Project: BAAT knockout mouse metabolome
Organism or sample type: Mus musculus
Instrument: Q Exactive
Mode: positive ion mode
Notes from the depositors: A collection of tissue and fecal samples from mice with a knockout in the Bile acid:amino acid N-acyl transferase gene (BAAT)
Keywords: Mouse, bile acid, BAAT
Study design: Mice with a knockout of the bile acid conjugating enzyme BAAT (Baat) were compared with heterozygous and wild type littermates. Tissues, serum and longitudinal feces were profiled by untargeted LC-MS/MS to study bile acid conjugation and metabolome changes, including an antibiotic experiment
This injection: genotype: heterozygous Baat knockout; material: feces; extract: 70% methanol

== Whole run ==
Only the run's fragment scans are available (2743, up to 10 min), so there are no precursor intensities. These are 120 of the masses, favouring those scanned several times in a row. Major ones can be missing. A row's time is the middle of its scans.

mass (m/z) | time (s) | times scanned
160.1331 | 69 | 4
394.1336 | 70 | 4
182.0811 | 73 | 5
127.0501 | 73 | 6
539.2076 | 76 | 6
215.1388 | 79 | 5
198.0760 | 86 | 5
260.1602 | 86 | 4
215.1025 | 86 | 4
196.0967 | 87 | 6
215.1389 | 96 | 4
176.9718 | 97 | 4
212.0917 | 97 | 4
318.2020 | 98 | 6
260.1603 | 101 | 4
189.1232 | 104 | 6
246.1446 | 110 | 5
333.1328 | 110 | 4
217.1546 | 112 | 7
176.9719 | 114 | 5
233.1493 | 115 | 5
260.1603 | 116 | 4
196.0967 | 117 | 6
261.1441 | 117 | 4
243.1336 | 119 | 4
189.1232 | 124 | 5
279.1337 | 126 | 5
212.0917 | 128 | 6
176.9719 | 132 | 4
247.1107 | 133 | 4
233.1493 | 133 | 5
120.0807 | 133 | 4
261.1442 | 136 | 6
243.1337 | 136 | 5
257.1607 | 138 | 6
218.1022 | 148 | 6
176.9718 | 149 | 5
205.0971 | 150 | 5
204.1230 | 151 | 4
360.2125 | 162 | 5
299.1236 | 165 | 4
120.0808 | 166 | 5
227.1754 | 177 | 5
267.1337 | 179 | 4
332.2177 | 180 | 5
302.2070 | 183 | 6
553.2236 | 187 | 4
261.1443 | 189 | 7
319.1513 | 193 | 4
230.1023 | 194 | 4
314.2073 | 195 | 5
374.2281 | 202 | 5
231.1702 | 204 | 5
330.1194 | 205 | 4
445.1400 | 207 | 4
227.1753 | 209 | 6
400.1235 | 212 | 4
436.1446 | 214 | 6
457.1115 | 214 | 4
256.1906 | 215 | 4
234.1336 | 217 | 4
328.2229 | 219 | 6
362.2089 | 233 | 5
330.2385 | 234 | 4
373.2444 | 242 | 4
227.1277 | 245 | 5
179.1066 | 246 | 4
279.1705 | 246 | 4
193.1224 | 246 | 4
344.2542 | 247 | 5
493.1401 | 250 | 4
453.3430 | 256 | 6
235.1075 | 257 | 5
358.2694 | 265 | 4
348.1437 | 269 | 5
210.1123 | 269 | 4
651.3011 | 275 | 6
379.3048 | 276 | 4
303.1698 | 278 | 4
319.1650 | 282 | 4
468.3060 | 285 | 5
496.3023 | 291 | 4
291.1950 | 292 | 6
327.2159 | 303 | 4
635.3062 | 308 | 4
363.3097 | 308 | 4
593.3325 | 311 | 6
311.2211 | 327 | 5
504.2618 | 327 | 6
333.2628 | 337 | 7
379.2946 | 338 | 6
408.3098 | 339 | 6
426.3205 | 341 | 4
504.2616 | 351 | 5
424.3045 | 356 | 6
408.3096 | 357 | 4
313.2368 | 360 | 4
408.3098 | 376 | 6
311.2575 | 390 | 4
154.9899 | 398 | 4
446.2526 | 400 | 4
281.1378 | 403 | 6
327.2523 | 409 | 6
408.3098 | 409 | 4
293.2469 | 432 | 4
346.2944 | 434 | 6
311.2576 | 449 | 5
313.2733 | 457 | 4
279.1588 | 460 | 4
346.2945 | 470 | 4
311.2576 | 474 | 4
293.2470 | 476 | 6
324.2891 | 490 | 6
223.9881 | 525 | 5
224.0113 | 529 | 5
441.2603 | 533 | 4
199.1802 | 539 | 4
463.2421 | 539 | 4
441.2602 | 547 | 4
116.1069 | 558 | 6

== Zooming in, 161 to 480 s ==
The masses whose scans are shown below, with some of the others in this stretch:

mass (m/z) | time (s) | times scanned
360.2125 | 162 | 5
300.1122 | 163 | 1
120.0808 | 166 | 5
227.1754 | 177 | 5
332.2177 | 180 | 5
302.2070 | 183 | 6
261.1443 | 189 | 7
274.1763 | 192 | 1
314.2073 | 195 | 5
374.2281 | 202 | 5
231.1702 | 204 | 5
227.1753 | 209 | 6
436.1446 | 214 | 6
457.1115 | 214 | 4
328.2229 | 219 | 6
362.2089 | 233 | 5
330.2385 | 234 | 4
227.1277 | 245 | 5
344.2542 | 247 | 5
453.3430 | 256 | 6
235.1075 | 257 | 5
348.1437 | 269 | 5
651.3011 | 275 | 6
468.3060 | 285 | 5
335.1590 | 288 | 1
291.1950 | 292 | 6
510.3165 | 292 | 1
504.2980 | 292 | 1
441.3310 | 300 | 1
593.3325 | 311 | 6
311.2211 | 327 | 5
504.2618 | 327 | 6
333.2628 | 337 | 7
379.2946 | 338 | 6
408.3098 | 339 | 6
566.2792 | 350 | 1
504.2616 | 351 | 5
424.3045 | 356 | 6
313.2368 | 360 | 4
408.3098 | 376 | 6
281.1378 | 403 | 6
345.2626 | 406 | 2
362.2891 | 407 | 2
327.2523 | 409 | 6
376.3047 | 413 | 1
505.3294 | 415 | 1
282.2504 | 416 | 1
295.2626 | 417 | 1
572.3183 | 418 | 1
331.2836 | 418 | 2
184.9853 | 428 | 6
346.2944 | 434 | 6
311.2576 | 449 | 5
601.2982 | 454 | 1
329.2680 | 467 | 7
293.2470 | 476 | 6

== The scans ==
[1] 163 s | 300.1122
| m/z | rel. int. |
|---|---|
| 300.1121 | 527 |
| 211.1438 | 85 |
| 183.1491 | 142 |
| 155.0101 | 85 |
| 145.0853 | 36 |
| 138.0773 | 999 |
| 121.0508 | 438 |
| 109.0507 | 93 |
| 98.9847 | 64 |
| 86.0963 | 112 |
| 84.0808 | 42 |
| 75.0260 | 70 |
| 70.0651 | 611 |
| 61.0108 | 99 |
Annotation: Candidate ion formulas, none certain: C11H18N5O3S+ 0.68. Top candidate: [M+H]+ of C11H17N5O3S. Under C11H18N5O3S+: assigned ions: 138.0773 C5H8N5+, 121.0508 C5H5N4+, 109.0507 C4H5N4+, 86.0963 C5H12N+, 84.0808 C5H10N+, 75.0260 C3H7S+, 70.0651 C4H8N+, 61.0108 C2H5S+. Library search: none.

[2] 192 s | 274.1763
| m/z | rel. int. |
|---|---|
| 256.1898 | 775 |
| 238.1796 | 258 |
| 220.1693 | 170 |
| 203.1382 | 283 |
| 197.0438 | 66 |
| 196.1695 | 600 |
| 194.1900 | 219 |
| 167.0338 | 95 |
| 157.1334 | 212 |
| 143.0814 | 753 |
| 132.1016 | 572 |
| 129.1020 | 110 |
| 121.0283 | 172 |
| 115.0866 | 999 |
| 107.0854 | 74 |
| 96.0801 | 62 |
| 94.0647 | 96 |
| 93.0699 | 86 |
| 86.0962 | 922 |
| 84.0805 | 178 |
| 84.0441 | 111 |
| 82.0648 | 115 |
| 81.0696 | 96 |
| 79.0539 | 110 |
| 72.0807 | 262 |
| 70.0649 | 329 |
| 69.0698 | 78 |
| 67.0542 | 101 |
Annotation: Ion C12H24N3O4+, likely [M+H]+ of C12H23N3O4; structure open.
Peak formulas, by exact mass: m/z 67.0542 C5H7+; m/z 69.0698 C5H9+; m/z 70.0649 C4H8N+; m/z 72.0807 C4H10N+; m/z 79.0539 C6H7+; m/z 81.0696 C6H9+; m/z 82.0648 C5H8N+; m/z 84.0441 C4H6NO+; m/z 84.0805 C5H10N+; m/z 86.0962 C5H12N+; m/z 93.0699 C7H9+; m/z 94.0647 C6H8N+; m/z 96.0801 C6H10N+; m/z 107.0854 C8H11+; m/z 115.0866 C5H11N2O+; m/z 121.0283 C7H5O2+; m/z 129.1020 C6H13N2O+; m/z 132.1016 C6H14NO2+; m/z 143.0814 C6H11N2O2+; m/z 157.1334 C8H17N2O+; m/z 203.1382 C9H19N2O3+

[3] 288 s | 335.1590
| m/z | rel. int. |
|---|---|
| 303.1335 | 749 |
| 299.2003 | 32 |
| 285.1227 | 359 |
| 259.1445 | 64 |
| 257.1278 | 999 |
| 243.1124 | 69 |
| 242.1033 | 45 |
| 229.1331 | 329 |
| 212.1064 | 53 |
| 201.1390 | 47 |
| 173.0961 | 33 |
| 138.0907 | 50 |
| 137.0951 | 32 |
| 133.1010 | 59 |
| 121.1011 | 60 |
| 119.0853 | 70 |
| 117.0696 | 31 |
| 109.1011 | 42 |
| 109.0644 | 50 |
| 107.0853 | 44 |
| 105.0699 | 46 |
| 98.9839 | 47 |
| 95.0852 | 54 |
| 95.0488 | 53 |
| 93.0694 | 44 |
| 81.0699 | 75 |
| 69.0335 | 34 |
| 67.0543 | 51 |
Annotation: Ion C17H23N2O5+, likely [M+H]+ of C17H22N2O5; structure open.
Peak formulas, by exact mass: m/z 67.0543 C5H7+; m/z 81.0699 C6H9+; m/z 93.0694 C7H9+; m/z 95.0488 C6H7O+; m/z 95.0852 C7H11+; m/z 105.0699 C8H9+; m/z 107.0853 C8H11+; m/z 109.0644 C7H9O+; m/z 109.1011 C8H13+; m/z 119.0853 C9H11+; m/z 121.1011 C9H13+; m/z 133.1010 C10H13+; m/z 138.0907 C8H12NO+; m/z 201.1390 C13H17N2+; m/z 212.1064 C14H14NO+; m/z 229.1331 C14H17N2O+; m/z 243.1124 C14H15N2O2+; m/z 257.1278 C15H17N2O2+; m/z 259.1445 C15H19N2O2+; m/z 285.1227 C16H17N2O3+; m/z 303.1335 C16H19N2O4+

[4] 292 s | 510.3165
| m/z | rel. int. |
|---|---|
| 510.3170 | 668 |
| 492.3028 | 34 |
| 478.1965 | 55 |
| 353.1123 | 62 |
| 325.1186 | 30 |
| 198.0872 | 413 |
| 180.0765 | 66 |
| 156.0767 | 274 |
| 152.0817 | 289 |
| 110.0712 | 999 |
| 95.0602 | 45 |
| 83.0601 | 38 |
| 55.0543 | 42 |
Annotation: Candidate ion formulas, none certain: C26H44N3O7+ 0.76. Top candidate: [M+H]+ of C26H43N3O7. Under C26H44N3O7+: assigned product ions: 198.0872 C8H12N3O3+, 180.0765 C8H10N3O2+, 156.0767 C6H10N3O2+, 152.0817 C7H10N3O+, 110.0712 C5H8N3+, 95.0602 C5H7N2+, 55.0543 C4H7+. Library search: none.

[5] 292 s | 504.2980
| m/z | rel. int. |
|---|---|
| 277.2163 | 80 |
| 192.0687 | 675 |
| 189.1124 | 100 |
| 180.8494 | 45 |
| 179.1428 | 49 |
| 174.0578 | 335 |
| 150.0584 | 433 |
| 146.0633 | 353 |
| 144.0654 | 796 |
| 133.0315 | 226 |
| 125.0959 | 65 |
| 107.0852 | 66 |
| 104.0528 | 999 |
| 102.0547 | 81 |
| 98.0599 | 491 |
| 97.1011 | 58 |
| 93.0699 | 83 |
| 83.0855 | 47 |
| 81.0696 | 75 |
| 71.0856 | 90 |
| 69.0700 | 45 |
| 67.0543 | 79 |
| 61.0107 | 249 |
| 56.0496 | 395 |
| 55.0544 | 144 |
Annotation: Ion C25H46NO7S+, likely [M+H]+ of C25H45NO7S; structure open.
Peak formulas, by exact mass: m/z 55.0544 C4H7+; m/z 56.0496 C3H6N+; m/z 61.0107 C2H5S+; m/z 67.0543 C5H7+; m/z 69.0700 C5H9+; m/z 71.0856 C5H11+; m/z 81.0696 C6H9+; m/z 83.0855 C6H11+; m/z 93.0699 C7H9+; m/z 97.1011 C7H13+; m/z 98.0599 C5H8NO+; m/z 102.0547 C4H8NO2+; m/z 104.0528 C4H10NS+; m/z 107.0852 C8H11+; m/z 125.0959 C8H13O+; m/z 133.0315 C5H9O2S+; m/z 144.0654 C6H10NO3+; m/z 146.0633 C6H12NOS+; m/z 150.0584 C5H12NO2S+; m/z 174.0578 C7H12NO2S+; m/z 179.1428 C12H19O+; m/z 189.1124 C9H17O4+; m/z 192.0687 C7H14NO3S+; m/z 277.2163 C18H29O2+

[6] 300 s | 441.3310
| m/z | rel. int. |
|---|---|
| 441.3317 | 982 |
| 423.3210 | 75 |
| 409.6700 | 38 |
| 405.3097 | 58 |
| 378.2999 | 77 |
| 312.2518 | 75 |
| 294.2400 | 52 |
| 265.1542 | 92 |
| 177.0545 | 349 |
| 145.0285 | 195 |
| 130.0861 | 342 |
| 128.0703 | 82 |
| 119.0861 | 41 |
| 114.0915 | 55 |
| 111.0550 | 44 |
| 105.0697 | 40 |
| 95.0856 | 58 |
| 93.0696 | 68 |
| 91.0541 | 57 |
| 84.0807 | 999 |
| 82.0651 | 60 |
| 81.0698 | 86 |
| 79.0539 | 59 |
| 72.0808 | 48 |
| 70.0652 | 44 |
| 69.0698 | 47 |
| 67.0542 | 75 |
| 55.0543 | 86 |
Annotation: Ion C24H45N2O5+, likely [M+H]+ of C24H44N2O5; structure open. Class: Carboxylic acids and derivatives.
Peak formulas, by exact mass: m/z 55.0543 C4H7+; m/z 67.0542 C5H7+; m/z 69.0698 C5H9+; m/z 70.0652 C4H8N+; m/z 72.0808 C4H10N+; m/z 79.0539 C6H7+; m/z 81.0698 C6H9+; m/z 82.0651 C5H8N+; m/z 84.0807 C5H10N+; m/z 91.0541 C7H7+; m/z 93.0696 C7H9+; m/z 95.0856 C7H11+; m/z 105.0697 C8H9+; m/z 111.0550 C5H7N2O+; m/z 114.0915 C6H12NO+; m/z 119.0861 C9H11+; m/z 128.0703 C6H10NO2+; m/z 130.0861 C6H12NO2+; m/z 145.0285 C9H5O2+; m/z 177.0545 C10H9O3+; m/z 312.2518 C18H34NO3+; m/z 378.2999 C23H40NO3+; m/z 405.3097 C24H41N2O3+; m/z 423.3210 C24H43N2O4+; m/z 441.3317 C24H45N2O5+ (precursor)

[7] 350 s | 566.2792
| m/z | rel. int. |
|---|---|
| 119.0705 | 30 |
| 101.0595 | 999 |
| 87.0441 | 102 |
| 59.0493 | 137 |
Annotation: Candidate ion formulas, none certain: C25H44NO13+ 0.84. Top candidate: [M+NH4]+ of C25H40O13. Under C25H44NO13+: assigned product ions: 101.0595 C5H9O2+, 87.0441 C4H7O2+, 59.0493 C3H7O+. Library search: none.

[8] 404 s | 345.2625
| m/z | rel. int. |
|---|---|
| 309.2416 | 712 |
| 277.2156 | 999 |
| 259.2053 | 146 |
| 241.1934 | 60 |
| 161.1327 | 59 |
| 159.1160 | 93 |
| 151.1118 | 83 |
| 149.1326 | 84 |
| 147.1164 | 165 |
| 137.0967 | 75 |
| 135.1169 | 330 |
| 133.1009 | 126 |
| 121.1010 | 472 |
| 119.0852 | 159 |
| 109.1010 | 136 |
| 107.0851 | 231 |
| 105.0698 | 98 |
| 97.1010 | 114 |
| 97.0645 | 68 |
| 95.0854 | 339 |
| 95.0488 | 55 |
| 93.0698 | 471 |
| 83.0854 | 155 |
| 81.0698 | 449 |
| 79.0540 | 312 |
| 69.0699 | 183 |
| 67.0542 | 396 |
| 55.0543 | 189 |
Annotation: A weak lead: FA 18:1;O3 methyl ester, C19H36O5, [M+H]+.
Peak formulas, by exact mass: m/z 55.0543 C4H7+; m/z 67.0542 C5H7+; m/z 69.0699 C5H9+; m/z 79.0540 C6H7+; m/z 81.0698 C6H9+; m/z 83.0854 C6H11+; m/z 93.0698 C7H9+; m/z 95.0488 C6H7O+; m/z 95.0854 C7H11+; m/z 97.0645 C6H9O+; m/z 97.1010 C7H13+; m/z 105.0698 C8H9+; m/z 107.0851 C8H11+; m/z 109.1010 C8H13+; m/z 119.0852 C9H11+; m/z 121.1010 C9H13+; m/z 133.1009 C10H13+; m/z 135.1169 C10H15+; m/z 137.0967 C9H13O+; m/z 147.1164 C11H15+; m/z 149.1326 C11H17+; m/z 151.1118 C10H15O+; m/z 159.1160 C12H15+; m/z 161.1327 C12H17+; m/z 259.2053 C18H27O+; m/z 277.2156 C18H29O2+; m/z 309.2416 C19H33O3+

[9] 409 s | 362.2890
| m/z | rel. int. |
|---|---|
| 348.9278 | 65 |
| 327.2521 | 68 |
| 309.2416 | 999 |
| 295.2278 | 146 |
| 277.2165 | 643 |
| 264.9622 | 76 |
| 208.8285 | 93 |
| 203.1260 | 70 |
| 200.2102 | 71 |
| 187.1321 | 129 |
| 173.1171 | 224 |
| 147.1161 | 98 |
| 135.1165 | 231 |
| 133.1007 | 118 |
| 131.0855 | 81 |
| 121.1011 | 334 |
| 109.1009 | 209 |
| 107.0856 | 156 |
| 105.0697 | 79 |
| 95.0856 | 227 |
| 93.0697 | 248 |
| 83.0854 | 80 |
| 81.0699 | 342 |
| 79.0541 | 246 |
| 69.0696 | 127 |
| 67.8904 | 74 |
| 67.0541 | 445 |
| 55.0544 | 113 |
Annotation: Elutes with scan 8, and together they fit one molecule, C19H36O5, as [M+H]+ there and [M+NH4]+ here. So this ion is probably C19H40NO5+.
Peak formulas, by exact mass: m/z 55.0544 C4H7+; m/z 67.0541 C5H7+; m/z 69.0696 C5H9+; m/z 79.0541 C6H7+; m/z 81.0699 C6H9+; m/z 83.0854 C6H11+; m/z 93.0697 C7H9+; m/z 95.0856 C7H11+; m/z 105.0697 C8H9+; m/z 107.0856 C8H11+; m/z 109.1009 C8H13+; m/z 121.1011 C9H13+; m/z 131.0855 C10H11+; m/z 133.1007 C10H13+; m/z 135.1165 C10H15+; m/z 147.1161 C11H15+; m/z 173.1171 C9H17O3+; m/z 187.1321 C10H19O3+; m/z 277.2165 C18H29O2+; m/z 309.2416 C19H33O3+; m/z 327.2521 C19H35O4+

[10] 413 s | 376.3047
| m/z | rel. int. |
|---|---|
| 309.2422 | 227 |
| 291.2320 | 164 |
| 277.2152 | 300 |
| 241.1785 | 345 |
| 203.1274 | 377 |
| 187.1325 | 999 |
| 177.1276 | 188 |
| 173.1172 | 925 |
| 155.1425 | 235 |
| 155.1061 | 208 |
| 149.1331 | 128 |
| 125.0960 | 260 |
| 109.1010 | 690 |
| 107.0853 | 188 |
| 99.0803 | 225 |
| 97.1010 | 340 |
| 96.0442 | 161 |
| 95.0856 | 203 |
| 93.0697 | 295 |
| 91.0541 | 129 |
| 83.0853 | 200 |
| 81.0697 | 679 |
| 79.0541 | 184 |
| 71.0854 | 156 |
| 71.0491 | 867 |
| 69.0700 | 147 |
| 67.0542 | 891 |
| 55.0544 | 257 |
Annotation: Ion C20H42NO5+, likely [M+NH4]+ of C20H38O5; structure open. Class: Fatty Acyls.
Peak formulas, by exact mass: m/z 55.0544 C4H7+; m/z 67.0542 C5H7+; m/z 69.0700 C5H9+; m/z 71.0491 C4H7O+; m/z 71.0854 C5H11+; m/z 79.0541 C6H7+; m/z 81.0697 C6H9+; m/z 83.0853 C6H11+; m/z 91.0541 C7H7+; m/z 93.0697 C7H9+; m/z 95.0856 C7H11+; m/z 97.1010 C7H13+; m/z 99.0803 C6H11O+; m/z 107.0853 C8H11+; m/z 109.1010 C8H13+; m/z 125.0960 C8H13O+; m/z 149.1331 C11H17+; m/z 155.1061 C9H15O2+; m/z 155.1425 C10H19O+; m/z 173.1172 C9H17O3+; m/z 177.1276 C12H17O+; m/z 187.1325 C10H19O3+; m/z 203.1274 C10H19O4+; m/z 277.2152 C18H29O2+; m/z 291.2320 C19H31O2+; m/z 309.2422 C19H33O3+

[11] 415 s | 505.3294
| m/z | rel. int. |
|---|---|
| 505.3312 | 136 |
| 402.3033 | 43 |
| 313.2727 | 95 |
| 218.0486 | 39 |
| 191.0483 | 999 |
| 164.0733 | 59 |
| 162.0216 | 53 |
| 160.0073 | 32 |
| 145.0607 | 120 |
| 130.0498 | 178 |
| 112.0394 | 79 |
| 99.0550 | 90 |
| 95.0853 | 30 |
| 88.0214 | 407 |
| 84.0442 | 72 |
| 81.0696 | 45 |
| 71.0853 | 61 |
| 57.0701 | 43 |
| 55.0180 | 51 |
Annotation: Low-mass fragments fit 145.0607 C5H9N2O3+, 130.0498 C5H8NO3+, 112.0394 C5H6NO2+, 99.0550 C4H7N2O+, 84.0442 C4H6NO+, 71.0853 C5H11+, 55.0180 C3H3O+. Candidate ion formulas, none certain: C25H49N2O6S+ 0.33. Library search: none.

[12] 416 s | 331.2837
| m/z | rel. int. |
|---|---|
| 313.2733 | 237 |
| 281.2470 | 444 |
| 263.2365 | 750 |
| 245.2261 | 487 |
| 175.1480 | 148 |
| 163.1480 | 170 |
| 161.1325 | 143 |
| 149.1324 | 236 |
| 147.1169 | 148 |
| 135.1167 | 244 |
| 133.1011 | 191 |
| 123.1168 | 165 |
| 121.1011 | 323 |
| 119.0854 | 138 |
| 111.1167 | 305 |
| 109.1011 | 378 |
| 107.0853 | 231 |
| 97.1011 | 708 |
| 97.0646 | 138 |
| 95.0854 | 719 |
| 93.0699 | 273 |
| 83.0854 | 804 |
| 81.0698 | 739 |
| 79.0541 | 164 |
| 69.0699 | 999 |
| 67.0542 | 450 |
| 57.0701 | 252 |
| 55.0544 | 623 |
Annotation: Ion C19H39O4+, likely [M+H]+ of C19H38O4; structure open.
Ranked candidates for C19H38O4 [M+H]+: methyl 9,18-dihydroxyoctadecanoate, COC(=O)CCCCCCCC(O)CCCCCCCCCO 0.18; methyl 10,18-dihydroxyoctadecanoate, COC(=O)CCCCCCCCC(O)CCCCCCCCO 0.16; methyl 9,10-dihydroxyoctadecanoate, CCCCCCCCC(O)C(O)CCCCCCCC(=O)OC 0.04; something else 0.62
Peak formulas, by exact mass: m/z 55.0544 C4H7+; m/z 57.0701 C4H9+; m/z 67.0542 C5H7+; m/z 69.0699 C5H9+; m/z 79.0541 C6H7+; m/z 81.0698 C6H9+; m/z 83.0854 C6H11+; m/z 93.0699 C7H9+; m/z 95.0854 C7H11+; m/z 97.0646 C6H9O+; m/z 97.1011 C7H13+; m/z 107.0853 C8H11+; m/z 109.1011 C8H13+; m/z 111.1167 C8H15+; m/z 119.0854 C9H11+; m/z 121.1011 C9H13+; m/z 123.1168 C9H15+; m/z 133.1011 C10H13+; m/z 135.1167 C10H15+; m/z 147.1169 C11H15+; m/z 149.1324 C11H17+; m/z 161.1325 C12H17+; m/z 163.1480 C12H19+; m/z 175.1480 C13H19+; m/z 245.2261 C18H29+; m/z 263.2365 C18H31O+; m/z 281.2470 C18H33O2+; m/z 313.2733 C19H37O3+

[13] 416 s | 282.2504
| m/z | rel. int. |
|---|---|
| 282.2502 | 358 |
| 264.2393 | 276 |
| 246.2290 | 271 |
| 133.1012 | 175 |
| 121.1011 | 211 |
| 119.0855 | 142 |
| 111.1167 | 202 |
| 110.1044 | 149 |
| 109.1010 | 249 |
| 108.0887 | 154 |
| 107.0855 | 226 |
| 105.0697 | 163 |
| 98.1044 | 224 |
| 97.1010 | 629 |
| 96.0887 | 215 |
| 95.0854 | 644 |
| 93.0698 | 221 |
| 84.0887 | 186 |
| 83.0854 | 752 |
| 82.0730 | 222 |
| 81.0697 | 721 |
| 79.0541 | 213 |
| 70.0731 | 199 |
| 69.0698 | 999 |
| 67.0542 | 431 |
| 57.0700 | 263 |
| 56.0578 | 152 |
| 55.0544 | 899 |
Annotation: Ion formula C18H33O2+; adduct and structure open. The selected precursor is its M+1 isotope peak.

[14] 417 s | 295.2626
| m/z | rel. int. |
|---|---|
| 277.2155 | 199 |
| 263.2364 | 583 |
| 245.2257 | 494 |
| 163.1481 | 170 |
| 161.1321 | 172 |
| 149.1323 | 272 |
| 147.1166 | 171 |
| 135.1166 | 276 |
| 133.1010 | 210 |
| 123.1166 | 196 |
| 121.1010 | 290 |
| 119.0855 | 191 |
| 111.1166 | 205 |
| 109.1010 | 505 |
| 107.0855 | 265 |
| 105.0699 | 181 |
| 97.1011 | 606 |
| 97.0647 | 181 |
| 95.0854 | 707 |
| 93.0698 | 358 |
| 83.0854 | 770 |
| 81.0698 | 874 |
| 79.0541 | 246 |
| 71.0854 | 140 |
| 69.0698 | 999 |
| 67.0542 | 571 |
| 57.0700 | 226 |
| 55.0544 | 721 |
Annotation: Elutes with scan 12, and the two masses fit one molecule, C19H38O4, as [M+H]+ there and [M+H-2H2O]+ here. Without that clue: A weak lead: FA 18:1;O methyl ester, C19H36O3, [M+H-H2O]+.
Peak formulas, by exact mass: m/z 55.0544 C4H7+; m/z 57.0700 C4H9+; m/z 67.0542 C5H7+; m/z 69.0698 C5H9+; m/z 71.0854 C5H11+; m/z 79.0541 C6H7+; m/z 81.0698 C6H9+; m/z 83.0854 C6H11+; m/z 93.0698 C7H9+; m/z 95.0854 C7H11+; m/z 97.0647 C6H9O+; m/z 97.1011 C7H13+; m/z 105.0699 C8H9+; m/z 107.0855 C8H11+; m/z 109.1010 C8H13+; m/z 111.1166 C8H15+; m/z 119.0855 C9H11+; m/z 121.1010 C9H13+; m/z 123.1166 C9H15+; m/z 133.1010 C10H13+; m/z 135.1166 C10H15+; m/z 147.1166 C11H15+; m/z 149.1323 C11H17+; m/z 161.1321 C12H17+; m/z 163.1481 C12H19+; m/z 245.2257 C18H29+; m/z 263.2364 C18H31O+

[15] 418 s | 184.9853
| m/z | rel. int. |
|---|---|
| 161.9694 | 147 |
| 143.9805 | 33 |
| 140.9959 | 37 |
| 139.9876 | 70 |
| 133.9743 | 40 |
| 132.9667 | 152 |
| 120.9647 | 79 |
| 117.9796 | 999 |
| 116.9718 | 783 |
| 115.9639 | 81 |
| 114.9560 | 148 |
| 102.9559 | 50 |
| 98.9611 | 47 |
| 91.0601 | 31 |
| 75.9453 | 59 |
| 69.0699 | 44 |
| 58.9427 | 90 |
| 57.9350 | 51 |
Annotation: Reads as inorganic or metal-containing ion.

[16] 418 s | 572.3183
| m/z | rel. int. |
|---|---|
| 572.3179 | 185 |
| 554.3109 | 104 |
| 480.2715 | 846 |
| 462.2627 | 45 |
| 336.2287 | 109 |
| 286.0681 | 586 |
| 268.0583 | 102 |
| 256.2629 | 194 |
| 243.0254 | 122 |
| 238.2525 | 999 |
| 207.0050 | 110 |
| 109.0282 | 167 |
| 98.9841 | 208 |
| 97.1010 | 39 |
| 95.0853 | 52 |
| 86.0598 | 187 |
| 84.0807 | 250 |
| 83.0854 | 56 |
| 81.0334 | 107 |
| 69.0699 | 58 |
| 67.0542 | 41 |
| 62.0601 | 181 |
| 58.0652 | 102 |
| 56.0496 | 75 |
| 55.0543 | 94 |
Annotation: Candidate ion formulas, none certain: C25H51NO11P+ 0.67; C30H47NNaO8+ 0.24. Top candidate: [M+H]+ of C25H50NO11P. Under C25H51NO11P+: fragment formulas: 480.2715 C22H43NO8P+, 462.2627 C22H41NO7P+, 336.2287 C16H35NO4P+, 286.0681 C8H17NO8P+, 268.0583 C8H15NO7P+, 256.2629 C16H34NO+, 243.0254 C6H12O8P+, 238.2525 C16H32N+, 207.0050 C6H8O6P+, 109.0282 C6H5O2+, 98.9841 H4O4P+, 95.0853 C7H11+, 86.0598 C4H8NO+, 84.0807 C5H10N+, 83.0854 C6H11+, 81.0334 C5H5O+, 69.0699 C5H9+, 67.0542 C5H7+, 62.0601 C2H8NO+, 58.0652 C3H8N+, 56.0496 C3H6N+, 55.0543 C4H7+. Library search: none.

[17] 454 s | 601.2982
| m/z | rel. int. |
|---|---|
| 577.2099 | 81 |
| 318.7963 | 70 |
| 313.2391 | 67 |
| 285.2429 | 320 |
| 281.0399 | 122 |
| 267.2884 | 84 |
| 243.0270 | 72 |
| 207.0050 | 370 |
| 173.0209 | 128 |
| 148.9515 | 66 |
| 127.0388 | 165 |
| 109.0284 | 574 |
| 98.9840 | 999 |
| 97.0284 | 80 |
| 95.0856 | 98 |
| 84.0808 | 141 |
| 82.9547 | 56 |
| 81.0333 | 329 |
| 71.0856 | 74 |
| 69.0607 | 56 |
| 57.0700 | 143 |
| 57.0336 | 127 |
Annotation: Low-mass fragments fit 127.0388 C6H7O3+, 109.0284 C6H5O2+, 97.0284 C5H5O2+, 95.0856 C7H11+, 84.0808 C5H10N+, 81.0333 C5H5O+, 71.0856 C5H11+, 57.0700 C4H9+, 57.0336 C3H5O+. No confident formula. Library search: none.

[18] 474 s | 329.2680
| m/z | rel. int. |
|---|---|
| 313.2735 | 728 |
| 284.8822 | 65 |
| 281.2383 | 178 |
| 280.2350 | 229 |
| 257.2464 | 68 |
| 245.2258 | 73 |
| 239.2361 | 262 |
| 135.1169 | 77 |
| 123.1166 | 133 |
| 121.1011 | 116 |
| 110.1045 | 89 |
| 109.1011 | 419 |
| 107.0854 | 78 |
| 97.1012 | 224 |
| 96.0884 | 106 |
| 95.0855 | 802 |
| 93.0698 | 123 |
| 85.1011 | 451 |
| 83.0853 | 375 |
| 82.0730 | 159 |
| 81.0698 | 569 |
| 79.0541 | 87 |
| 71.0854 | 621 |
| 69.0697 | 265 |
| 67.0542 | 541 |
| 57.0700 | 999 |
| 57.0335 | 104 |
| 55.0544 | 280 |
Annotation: Ion formula C19H37O4+; adduct and structure open. This ion alone may not settle the call.
Peak formulas, by exact mass: m/z 55.0544 C4H7+; m/z 57.0335 C3H5O+; m/z 57.0700 C4H9+; m/z 67.0542 C5H7+; m/z 69.0697 C5H9+; m/z 71.0854 C5H11+; m/z 79.0541 C6H7+; m/z 81.0698 C6H9+; m/z 83.0853 C6H11+; m/z 85.1011 C6H13+; m/z 93.0698 C7H9+; m/z 95.0855 C7H11+; m/z 97.1012 C7H13+; m/z 107.0854 C8H11+; m/z 109.1011 C8H13+; m/z 121.1011 C9H13+; m/z 123.1166 C9H15+; m/z 135.1169 C10H15+; m/z 239.2361 C16H31O+; m/z 245.2258 C18H29+; m/z 257.2464 C16H33O2+

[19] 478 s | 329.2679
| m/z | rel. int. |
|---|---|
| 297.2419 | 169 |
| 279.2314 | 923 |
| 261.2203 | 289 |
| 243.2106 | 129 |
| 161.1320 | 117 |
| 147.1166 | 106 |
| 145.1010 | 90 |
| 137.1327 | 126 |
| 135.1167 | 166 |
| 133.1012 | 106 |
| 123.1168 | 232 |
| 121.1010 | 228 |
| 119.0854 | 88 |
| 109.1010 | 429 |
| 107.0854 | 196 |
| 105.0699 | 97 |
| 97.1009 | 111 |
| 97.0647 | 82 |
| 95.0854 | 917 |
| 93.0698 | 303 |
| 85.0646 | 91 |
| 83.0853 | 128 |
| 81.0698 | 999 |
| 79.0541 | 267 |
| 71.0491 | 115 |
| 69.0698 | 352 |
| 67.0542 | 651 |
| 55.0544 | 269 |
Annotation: Ion C19H37O4+, likely [M+H]+ of C19H36O4; structure open.
Peak formulas, by exact mass: m/z 55.0544 C4H7+; m/z 67.0542 C5H7+; m/z 69.0698 C5H9+; m/z 71.0491 C4H7O+; m/z 79.0541 C6H7+; m/z 81.0698 C6H9+; m/z 83.0853 C6H11+; m/z 85.0646 C5H9O+; m/z 93.0698 C7H9+; m/z 95.0854 C7H11+; m/z 97.0647 C6H9O+; m/z 97.1009 C7H13+; m/z 105.0699 C8H9+; m/z 107.0854 C8H11+; m/z 109.1010 C8H13+; m/z 119.0854 C9H11+; m/z 121.1010 C9H13+; m/z 123.1168 C9H15+; m/z 133.1012 C10H13+; m/z 135.1167 C10H15+; m/z 137.1327 C10H17+; m/z 145.1010 C11H13+; m/z 147.1166 C11H15+; m/z 161.1320 C12H17+; m/z 243.2106 C18H27+; m/z 261.2203 C18H29O+; m/z 279.2314 C18H31O2+; m/z 297.2419 C18H33O3+

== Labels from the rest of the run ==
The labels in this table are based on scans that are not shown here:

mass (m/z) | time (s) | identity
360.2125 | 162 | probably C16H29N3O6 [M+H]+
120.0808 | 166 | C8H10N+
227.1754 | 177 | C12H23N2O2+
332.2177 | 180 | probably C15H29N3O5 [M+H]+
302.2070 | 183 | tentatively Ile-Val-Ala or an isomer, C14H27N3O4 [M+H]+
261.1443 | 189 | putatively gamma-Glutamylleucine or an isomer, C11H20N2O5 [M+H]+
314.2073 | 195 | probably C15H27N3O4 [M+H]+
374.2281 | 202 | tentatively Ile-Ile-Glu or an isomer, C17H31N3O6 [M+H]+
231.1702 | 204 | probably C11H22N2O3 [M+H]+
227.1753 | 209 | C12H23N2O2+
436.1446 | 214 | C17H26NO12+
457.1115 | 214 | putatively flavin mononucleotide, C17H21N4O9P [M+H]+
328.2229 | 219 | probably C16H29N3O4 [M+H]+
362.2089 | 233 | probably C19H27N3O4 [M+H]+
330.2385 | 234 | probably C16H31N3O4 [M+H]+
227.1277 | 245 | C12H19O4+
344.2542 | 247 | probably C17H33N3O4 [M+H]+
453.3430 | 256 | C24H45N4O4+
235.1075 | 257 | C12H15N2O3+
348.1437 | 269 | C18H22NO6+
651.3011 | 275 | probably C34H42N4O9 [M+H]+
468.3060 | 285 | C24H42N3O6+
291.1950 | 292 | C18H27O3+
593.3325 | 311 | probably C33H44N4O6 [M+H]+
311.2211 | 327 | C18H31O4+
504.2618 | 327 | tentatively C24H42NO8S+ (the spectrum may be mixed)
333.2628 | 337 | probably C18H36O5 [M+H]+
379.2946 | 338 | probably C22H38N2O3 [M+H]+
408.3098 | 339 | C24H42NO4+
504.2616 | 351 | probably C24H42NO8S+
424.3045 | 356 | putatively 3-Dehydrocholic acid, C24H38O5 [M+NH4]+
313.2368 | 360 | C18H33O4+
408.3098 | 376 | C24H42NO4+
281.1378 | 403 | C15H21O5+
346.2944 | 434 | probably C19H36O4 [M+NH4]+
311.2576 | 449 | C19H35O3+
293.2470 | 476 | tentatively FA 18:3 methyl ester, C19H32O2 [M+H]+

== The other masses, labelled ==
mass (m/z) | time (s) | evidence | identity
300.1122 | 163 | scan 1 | no label
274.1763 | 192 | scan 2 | probably C12H23N3O4 [M+H]+
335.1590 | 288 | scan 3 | probably C17H22N2O5 [M+H]+
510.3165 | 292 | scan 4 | no label
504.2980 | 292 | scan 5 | probably C25H45NO7S [M+H]+
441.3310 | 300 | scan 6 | probably C24H44N2O5 [M+H]+
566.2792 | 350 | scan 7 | no label
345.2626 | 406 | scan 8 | tentatively FA 18:1;O3 methyl ester, C19H36O5 [M+H]+
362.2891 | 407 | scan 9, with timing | probably [M+NH4]+ of the molecule that gives 345.2626 (tentatively FA 18:1;O3 methyl ester)
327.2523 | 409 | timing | probably [M+H-H2O]+ of the molecule that gives 345.2626 (tentatively FA 18:1;O3 methyl ester)
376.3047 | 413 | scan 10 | probably C20H38O5 [M+NH4]+
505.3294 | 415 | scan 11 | no label
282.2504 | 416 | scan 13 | perhaps an isotope peak of C18H33O2+
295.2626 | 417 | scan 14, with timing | tentatively FA 18:1;O methyl ester, C19H36O3 [M+H-H2O]+, though it may just be [M+H-2H2O]+ of the molecule that gives 331.2836 (C19H38O4)
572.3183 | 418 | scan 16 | no label
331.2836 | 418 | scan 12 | probably C19H38O4 [M+H]+
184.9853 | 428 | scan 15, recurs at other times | probably an inorganic or metal-containing ion (perhaps background, or a peak's tail)
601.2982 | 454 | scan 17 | no label
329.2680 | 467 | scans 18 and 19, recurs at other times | probably C19H36O4 [M+H]+ (perhaps background, or a peak's tail)

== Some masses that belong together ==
- At 406 s, 3 masses probably come from one molecule, tentatively FA 18:1;O3 methyl ester (C19H36O5): 345.2626 [M+H]+, 362.2891 [M+NH4]+ and 327.2523 [M+H-H2O]+.